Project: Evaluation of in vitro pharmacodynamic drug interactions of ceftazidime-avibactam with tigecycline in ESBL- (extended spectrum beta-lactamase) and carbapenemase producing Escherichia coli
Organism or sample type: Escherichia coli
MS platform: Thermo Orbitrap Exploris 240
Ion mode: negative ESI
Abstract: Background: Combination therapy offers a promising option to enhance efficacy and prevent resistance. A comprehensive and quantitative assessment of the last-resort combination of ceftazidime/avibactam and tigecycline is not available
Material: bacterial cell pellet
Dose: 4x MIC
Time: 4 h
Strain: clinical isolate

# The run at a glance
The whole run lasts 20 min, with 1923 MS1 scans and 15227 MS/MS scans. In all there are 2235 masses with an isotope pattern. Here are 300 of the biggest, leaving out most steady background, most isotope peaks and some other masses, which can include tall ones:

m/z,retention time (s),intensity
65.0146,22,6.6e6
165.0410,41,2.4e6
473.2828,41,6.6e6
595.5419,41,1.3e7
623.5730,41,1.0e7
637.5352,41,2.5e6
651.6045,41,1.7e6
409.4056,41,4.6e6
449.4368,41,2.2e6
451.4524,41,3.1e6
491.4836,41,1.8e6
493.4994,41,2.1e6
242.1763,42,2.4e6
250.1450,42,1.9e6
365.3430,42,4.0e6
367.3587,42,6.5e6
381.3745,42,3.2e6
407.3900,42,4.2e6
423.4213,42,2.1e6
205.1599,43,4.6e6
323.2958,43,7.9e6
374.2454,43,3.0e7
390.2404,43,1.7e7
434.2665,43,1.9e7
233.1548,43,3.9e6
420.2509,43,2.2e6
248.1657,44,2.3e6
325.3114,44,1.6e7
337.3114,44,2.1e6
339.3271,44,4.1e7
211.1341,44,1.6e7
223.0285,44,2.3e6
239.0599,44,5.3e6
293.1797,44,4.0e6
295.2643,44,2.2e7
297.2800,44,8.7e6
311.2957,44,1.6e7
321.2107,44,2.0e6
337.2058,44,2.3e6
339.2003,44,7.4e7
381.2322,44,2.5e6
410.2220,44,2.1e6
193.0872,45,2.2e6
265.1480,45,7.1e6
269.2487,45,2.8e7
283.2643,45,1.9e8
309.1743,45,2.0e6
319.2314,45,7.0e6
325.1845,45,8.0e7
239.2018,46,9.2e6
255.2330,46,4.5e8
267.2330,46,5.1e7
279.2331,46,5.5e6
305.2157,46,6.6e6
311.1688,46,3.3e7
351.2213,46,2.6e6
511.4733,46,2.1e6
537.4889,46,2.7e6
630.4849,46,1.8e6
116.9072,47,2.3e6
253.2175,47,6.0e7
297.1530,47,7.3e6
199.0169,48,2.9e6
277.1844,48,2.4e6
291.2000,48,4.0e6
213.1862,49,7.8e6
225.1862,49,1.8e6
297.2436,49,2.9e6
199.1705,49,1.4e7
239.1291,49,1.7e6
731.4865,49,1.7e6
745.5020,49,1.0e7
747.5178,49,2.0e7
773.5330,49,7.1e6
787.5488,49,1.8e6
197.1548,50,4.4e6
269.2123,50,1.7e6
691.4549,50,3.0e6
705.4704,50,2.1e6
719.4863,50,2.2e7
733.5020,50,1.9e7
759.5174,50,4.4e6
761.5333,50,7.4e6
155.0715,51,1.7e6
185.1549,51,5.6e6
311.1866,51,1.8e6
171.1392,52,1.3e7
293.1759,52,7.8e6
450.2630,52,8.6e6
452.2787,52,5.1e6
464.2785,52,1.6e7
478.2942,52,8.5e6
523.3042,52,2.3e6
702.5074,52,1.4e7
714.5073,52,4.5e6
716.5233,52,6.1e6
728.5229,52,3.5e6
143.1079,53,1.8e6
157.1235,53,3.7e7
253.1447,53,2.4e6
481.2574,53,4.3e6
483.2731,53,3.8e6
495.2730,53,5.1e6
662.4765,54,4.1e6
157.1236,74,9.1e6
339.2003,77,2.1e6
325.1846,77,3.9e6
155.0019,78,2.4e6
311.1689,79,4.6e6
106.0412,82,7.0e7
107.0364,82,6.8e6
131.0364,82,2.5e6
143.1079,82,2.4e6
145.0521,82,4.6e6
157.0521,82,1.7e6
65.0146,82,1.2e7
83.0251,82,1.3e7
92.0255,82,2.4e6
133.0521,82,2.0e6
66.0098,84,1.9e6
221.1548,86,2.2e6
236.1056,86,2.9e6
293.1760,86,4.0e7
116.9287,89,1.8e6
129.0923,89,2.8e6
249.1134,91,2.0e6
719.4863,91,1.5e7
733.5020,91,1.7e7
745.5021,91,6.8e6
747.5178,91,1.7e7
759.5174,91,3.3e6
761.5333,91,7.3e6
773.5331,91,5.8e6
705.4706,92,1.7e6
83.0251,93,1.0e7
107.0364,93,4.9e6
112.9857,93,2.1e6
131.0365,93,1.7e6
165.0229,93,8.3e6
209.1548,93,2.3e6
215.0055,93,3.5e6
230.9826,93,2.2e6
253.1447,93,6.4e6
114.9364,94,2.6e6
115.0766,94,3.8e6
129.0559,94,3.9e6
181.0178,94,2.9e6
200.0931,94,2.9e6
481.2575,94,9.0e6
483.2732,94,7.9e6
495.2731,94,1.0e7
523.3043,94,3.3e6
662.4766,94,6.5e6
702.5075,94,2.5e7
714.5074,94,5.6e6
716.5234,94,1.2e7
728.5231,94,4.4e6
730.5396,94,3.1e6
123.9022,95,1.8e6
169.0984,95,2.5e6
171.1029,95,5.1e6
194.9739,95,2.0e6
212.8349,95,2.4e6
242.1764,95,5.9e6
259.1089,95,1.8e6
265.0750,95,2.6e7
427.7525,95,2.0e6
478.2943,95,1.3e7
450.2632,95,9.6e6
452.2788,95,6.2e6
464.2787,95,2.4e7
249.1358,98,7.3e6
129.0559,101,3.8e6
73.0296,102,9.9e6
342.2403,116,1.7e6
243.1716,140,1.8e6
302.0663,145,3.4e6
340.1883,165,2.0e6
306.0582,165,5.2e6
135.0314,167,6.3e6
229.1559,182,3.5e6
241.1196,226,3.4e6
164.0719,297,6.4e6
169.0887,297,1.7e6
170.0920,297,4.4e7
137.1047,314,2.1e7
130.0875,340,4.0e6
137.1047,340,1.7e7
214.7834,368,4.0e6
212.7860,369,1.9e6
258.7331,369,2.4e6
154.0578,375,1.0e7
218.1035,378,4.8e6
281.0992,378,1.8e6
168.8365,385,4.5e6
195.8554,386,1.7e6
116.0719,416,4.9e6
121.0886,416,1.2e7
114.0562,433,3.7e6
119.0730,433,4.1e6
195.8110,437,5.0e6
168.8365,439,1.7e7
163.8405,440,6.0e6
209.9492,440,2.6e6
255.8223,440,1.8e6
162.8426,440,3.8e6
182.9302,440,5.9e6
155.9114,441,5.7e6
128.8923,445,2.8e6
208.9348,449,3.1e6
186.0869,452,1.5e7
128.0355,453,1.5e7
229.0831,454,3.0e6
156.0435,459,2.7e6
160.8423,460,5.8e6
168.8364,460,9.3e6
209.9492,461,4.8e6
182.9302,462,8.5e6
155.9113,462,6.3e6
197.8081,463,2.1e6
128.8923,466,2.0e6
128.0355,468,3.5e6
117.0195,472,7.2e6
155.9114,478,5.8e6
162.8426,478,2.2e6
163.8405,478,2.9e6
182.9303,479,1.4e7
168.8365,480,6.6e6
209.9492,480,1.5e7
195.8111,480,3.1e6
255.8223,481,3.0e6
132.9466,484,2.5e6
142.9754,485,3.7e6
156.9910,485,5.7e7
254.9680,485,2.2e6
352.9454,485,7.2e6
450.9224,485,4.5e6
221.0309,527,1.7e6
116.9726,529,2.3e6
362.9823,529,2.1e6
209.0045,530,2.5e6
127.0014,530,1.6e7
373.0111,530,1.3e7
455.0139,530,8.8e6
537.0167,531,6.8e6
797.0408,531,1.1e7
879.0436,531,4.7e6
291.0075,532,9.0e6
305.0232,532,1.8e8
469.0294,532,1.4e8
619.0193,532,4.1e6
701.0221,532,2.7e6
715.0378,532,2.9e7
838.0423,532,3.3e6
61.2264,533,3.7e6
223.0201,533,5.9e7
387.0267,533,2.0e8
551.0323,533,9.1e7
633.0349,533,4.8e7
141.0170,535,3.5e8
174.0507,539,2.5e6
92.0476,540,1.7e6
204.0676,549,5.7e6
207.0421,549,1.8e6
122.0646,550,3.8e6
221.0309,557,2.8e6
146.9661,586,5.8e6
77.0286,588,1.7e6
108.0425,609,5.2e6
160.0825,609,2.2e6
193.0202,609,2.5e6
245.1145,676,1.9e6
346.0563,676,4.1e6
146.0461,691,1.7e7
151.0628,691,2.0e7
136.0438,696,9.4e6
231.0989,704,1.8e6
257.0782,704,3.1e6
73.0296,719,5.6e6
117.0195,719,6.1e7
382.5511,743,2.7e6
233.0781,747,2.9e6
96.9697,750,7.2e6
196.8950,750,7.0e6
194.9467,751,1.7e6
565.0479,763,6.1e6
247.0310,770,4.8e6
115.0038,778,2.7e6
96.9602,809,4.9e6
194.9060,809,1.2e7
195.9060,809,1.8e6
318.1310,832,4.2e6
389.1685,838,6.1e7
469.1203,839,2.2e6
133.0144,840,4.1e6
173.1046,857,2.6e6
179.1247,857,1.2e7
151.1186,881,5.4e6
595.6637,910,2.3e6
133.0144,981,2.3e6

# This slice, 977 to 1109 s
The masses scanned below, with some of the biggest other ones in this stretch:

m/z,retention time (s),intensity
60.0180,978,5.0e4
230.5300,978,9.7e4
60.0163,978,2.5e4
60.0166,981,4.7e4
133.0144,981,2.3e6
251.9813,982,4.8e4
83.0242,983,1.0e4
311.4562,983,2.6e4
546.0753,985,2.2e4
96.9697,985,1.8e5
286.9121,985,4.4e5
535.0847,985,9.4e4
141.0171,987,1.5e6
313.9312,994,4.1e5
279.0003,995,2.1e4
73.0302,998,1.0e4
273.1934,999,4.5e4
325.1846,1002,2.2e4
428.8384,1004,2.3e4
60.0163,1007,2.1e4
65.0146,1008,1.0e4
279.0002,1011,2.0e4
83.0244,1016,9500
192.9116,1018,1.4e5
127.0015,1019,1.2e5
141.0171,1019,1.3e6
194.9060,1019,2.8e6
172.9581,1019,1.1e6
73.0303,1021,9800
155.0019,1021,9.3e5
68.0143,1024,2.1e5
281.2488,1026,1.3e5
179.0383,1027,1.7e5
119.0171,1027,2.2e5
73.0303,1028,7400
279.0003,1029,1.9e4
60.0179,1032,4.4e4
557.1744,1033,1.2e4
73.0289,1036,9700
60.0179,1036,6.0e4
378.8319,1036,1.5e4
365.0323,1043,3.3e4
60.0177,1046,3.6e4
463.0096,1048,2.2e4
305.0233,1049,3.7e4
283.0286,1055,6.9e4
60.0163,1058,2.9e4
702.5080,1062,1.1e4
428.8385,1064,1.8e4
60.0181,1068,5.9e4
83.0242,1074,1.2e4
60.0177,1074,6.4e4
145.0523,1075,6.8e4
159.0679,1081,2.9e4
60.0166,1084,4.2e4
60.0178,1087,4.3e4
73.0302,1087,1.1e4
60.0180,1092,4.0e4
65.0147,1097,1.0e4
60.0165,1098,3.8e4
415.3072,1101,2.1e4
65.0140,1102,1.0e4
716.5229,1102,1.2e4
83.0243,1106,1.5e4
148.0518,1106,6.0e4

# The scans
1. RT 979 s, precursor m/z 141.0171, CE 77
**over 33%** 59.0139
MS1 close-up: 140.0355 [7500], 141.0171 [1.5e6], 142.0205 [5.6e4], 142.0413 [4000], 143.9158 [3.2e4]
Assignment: Best ion formula, uncertain: C4H6NaO4-. Another ion of the same compound would help confirm this. Confidence 0.64.
Annotated peaks: 59.0139 C2H3O2- (C2H3NaO2 lost)

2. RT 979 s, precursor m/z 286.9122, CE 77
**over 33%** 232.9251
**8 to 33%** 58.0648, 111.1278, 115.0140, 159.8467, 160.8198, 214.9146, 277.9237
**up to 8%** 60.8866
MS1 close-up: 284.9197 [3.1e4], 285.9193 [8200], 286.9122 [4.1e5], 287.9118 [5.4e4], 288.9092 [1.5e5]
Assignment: Likely inorganic or metal-containing ion. Confidence 0.65.

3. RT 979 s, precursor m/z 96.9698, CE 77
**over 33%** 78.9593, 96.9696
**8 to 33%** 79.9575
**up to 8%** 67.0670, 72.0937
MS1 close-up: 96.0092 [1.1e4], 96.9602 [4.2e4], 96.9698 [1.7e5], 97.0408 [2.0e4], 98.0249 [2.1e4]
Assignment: Composition CH2ClO3-; not identified further. Confidence 0.90.
Annotated peaks: 78.9593 CClO2- (H2O lost); 96.9696 precursor
Structure candidates for CH3ClO3 [M-H]-, most likely first: chloromethanetriol, OC(O)(O)Cl (0.37); something else (0.63)

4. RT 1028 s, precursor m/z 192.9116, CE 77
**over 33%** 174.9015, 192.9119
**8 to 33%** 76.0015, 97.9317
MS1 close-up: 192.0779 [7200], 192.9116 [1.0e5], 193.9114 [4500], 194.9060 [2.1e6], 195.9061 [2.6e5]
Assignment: Likely inorganic or metal-containing ion. A better scan would help confirm this. Confidence 0.78.

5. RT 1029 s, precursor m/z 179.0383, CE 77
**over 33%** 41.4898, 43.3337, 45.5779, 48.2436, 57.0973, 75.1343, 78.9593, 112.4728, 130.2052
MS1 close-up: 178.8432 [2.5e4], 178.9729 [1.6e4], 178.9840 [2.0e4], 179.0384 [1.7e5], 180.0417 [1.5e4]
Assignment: Best ion formula, uncertain: C6H11O4S-. A better scan would help confirm this. Some main peaks are unassigned, so the spectrum may be mixed.

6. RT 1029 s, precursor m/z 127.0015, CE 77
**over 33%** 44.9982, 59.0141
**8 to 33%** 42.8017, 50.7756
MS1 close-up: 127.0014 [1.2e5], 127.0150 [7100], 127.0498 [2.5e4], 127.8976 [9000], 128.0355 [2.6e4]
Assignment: Reads as salt cluster ion (C3H4O4Na-). Confidence 0.97.

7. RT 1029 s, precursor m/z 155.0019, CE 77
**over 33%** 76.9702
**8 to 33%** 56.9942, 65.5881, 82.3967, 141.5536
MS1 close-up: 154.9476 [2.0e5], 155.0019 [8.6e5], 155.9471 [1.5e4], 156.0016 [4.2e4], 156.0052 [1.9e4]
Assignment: Composition C3H7O5S-; not identified further. A better scan would help confirm this.

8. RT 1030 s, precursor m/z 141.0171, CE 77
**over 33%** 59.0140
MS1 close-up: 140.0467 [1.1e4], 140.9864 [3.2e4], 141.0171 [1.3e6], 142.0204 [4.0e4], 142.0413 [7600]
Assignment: Best ion formula, uncertain: C4H6NaO4-. Another ion of the same compound would help confirm this. Confidence 0.82.
Annotated peaks: 59.0140 C2H3O2- (C2H3NaO2 lost)

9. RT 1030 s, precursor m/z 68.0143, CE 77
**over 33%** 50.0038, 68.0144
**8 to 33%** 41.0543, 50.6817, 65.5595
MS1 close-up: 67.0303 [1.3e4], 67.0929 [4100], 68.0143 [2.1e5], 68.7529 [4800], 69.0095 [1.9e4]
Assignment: Likely formula C3H3NO ([M-H]-, ion C3H2NO-). A better scan would help confirm this. Confidence 0.91.
Annotated peaks: 50.0038 C3N- (H2O lost); 68.0144 precursor

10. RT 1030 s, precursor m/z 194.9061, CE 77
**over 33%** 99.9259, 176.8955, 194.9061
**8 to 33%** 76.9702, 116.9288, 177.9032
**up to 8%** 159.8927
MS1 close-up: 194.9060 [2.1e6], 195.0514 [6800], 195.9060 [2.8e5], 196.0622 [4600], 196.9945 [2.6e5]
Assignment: Likely inorganic or metal-containing ion. Confidence 0.80.

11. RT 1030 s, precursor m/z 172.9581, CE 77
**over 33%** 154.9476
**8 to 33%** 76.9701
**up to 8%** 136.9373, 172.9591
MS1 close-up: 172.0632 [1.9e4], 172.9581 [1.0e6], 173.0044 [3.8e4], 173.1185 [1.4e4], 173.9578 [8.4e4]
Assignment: Best ion formula, uncertain: C2H5O5S2-. Another ion of the same compound would help confirm this. Confidence 0.79.
Annotated peaks: 76.9701 CHO2S- (CH4O3S lost); 136.9373 C2HO3S2- (2 H2O lost); 154.9476 C2H3O4S2- (H2O lost); 172.9591 precursor

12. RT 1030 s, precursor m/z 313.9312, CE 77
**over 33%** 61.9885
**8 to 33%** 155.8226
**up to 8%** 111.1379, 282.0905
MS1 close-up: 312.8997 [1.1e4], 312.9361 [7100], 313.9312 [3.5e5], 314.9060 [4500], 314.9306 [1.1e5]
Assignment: Likely inorganic or metal-containing ion. A better scan would help confirm this. Confidence 0.78.

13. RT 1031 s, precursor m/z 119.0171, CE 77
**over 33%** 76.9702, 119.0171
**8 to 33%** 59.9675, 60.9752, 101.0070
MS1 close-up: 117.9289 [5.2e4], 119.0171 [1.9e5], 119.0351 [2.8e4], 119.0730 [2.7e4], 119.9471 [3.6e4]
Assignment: Best ion formula, uncertain: C4H7O2S-. Confidence 0.51. Likely class: Sulfonyls.
Annotated peaks: 60.9752 CHOS- (C3H6O lost); 76.9702 CHO2S- (C3H6 lost); 101.0070 C4H5OS- (H2O lost); 119.0171 precursor

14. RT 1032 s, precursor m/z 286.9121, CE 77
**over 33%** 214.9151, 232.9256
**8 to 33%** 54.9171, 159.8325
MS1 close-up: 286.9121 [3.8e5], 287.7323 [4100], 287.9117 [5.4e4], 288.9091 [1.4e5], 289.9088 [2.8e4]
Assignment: Likely inorganic or metal-containing ion. Confidence 0.65.

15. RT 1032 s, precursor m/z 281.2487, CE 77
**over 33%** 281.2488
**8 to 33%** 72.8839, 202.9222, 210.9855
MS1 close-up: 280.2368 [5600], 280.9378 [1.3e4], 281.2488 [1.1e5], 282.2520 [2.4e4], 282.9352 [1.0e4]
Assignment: Composition C18H33O2-; not identified further.

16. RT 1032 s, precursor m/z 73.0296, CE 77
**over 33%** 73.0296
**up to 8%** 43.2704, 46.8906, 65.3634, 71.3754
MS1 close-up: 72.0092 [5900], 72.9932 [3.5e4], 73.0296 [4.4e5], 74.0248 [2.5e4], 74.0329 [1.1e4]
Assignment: Composition C3H5O2-; not identified further. A better scan would help confirm this.

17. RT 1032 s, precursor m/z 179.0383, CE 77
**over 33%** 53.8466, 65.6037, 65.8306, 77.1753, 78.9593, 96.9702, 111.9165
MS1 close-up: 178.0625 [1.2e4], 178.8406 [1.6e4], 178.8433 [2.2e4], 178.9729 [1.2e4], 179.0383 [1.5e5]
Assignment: Best ion formula, uncertain: C6H11O4S-. A better scan would help confirm this. Some main peaks are unassigned, so the spectrum may be mixed.

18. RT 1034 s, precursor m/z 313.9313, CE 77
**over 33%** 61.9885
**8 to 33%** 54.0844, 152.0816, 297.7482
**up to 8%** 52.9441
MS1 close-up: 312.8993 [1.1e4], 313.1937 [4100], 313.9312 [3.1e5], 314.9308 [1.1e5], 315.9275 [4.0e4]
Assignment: Likely inorganic or metal-containing ion. A better scan would help confirm this. Confidence 0.78.

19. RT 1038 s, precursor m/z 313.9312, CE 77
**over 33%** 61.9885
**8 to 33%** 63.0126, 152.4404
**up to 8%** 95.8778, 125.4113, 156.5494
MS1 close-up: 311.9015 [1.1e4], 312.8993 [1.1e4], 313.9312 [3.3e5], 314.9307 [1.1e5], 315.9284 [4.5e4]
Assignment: Likely inorganic or metal-containing ion. A better scan would help confirm this. Confidence 0.78.

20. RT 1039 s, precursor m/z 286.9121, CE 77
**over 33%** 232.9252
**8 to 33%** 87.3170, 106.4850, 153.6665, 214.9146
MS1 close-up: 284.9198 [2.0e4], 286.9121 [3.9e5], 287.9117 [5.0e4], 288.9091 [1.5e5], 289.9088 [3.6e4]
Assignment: Likely inorganic or metal-containing ion. A better scan would help confirm this. Confidence 0.78.

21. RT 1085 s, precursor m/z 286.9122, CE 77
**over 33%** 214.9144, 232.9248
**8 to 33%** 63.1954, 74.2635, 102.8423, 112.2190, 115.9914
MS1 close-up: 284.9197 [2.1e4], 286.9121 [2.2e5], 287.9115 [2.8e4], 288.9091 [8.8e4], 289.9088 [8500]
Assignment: Likely inorganic or metal-containing ion. A better scan would help confirm this. Confidence 0.78.

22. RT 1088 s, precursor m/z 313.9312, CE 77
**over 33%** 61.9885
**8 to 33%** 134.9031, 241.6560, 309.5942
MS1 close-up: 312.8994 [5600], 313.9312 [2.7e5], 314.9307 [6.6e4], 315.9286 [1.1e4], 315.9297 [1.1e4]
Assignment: Likely inorganic or metal-containing ion. A better scan would help confirm this. Confidence 0.78.

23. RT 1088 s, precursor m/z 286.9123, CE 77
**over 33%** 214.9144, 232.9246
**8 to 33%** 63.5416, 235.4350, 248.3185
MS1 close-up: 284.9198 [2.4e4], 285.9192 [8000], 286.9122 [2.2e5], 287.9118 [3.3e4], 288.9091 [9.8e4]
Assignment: Likely inorganic or metal-containing ion. A better scan would help confirm this. Confidence 0.78.

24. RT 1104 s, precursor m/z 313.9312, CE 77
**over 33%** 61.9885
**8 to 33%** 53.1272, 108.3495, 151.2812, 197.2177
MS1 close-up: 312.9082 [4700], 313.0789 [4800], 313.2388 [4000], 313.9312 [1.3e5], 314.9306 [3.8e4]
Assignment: Likely inorganic or metal-containing ion. A better scan would help confirm this. Confidence 0.78.

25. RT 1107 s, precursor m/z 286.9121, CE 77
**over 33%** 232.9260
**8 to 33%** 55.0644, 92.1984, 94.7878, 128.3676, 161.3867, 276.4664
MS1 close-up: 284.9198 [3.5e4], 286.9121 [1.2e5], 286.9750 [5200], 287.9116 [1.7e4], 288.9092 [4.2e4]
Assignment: Likely inorganic or metal-containing ion. A better scan would help confirm this. Confidence 0.78.

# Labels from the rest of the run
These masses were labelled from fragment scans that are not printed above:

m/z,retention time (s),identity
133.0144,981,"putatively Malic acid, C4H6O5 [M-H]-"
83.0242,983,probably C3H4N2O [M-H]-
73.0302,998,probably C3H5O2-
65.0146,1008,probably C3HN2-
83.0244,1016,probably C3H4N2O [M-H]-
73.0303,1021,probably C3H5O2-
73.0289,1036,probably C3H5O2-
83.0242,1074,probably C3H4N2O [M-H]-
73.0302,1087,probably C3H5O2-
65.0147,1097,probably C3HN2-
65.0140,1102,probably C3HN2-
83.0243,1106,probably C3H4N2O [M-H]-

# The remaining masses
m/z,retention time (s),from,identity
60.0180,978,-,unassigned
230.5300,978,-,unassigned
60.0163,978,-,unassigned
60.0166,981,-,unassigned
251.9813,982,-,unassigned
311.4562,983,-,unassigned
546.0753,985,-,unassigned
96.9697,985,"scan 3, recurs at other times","CH2ClO3- (perhaps background, or a peak's tail)"
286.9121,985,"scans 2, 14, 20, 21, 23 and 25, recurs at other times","probably an inorganic or metal-containing ion (perhaps background, or a peak's tail)"
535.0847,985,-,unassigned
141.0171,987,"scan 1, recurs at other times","tentatively C4H6NaO4- (perhaps background, or a peak's tail)"
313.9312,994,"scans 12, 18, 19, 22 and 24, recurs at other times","probably an inorganic or metal-containing ion (perhaps background, or a peak's tail)"
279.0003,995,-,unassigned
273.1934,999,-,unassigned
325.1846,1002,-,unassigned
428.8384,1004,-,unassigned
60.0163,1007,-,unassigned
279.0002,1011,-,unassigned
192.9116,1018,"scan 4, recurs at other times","probably an inorganic or metal-containing ion (perhaps background, or a peak's tail)"
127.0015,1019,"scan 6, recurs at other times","probably a salt cluster ion (perhaps background, or a peak's tail)"
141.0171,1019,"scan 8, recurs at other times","tentatively C4H6NaO4- (perhaps background, or a peak's tail)"
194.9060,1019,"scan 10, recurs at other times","probably an inorganic or metal-containing ion (perhaps background, or a peak's tail)"
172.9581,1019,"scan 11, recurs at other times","tentatively C2H5O5S2- (perhaps background, or a peak's tail)"
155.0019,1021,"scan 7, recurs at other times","probably C3H7O5S- (perhaps background, or a peak's tail)"
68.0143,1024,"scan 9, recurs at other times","probably C3H3NO [M-H]- (perhaps background, or a peak's tail)"
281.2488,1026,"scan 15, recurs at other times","probably C18H33O2- (perhaps background, or a peak's tail)"
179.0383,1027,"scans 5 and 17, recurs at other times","tentatively C6H11O4S- (the spectrum may be mixed) (perhaps background, or a peak's tail)"
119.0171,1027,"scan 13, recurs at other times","tentatively C4H7O2S- (perhaps background, or a peak's tail)"
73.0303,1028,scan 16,probably C3H5O2-
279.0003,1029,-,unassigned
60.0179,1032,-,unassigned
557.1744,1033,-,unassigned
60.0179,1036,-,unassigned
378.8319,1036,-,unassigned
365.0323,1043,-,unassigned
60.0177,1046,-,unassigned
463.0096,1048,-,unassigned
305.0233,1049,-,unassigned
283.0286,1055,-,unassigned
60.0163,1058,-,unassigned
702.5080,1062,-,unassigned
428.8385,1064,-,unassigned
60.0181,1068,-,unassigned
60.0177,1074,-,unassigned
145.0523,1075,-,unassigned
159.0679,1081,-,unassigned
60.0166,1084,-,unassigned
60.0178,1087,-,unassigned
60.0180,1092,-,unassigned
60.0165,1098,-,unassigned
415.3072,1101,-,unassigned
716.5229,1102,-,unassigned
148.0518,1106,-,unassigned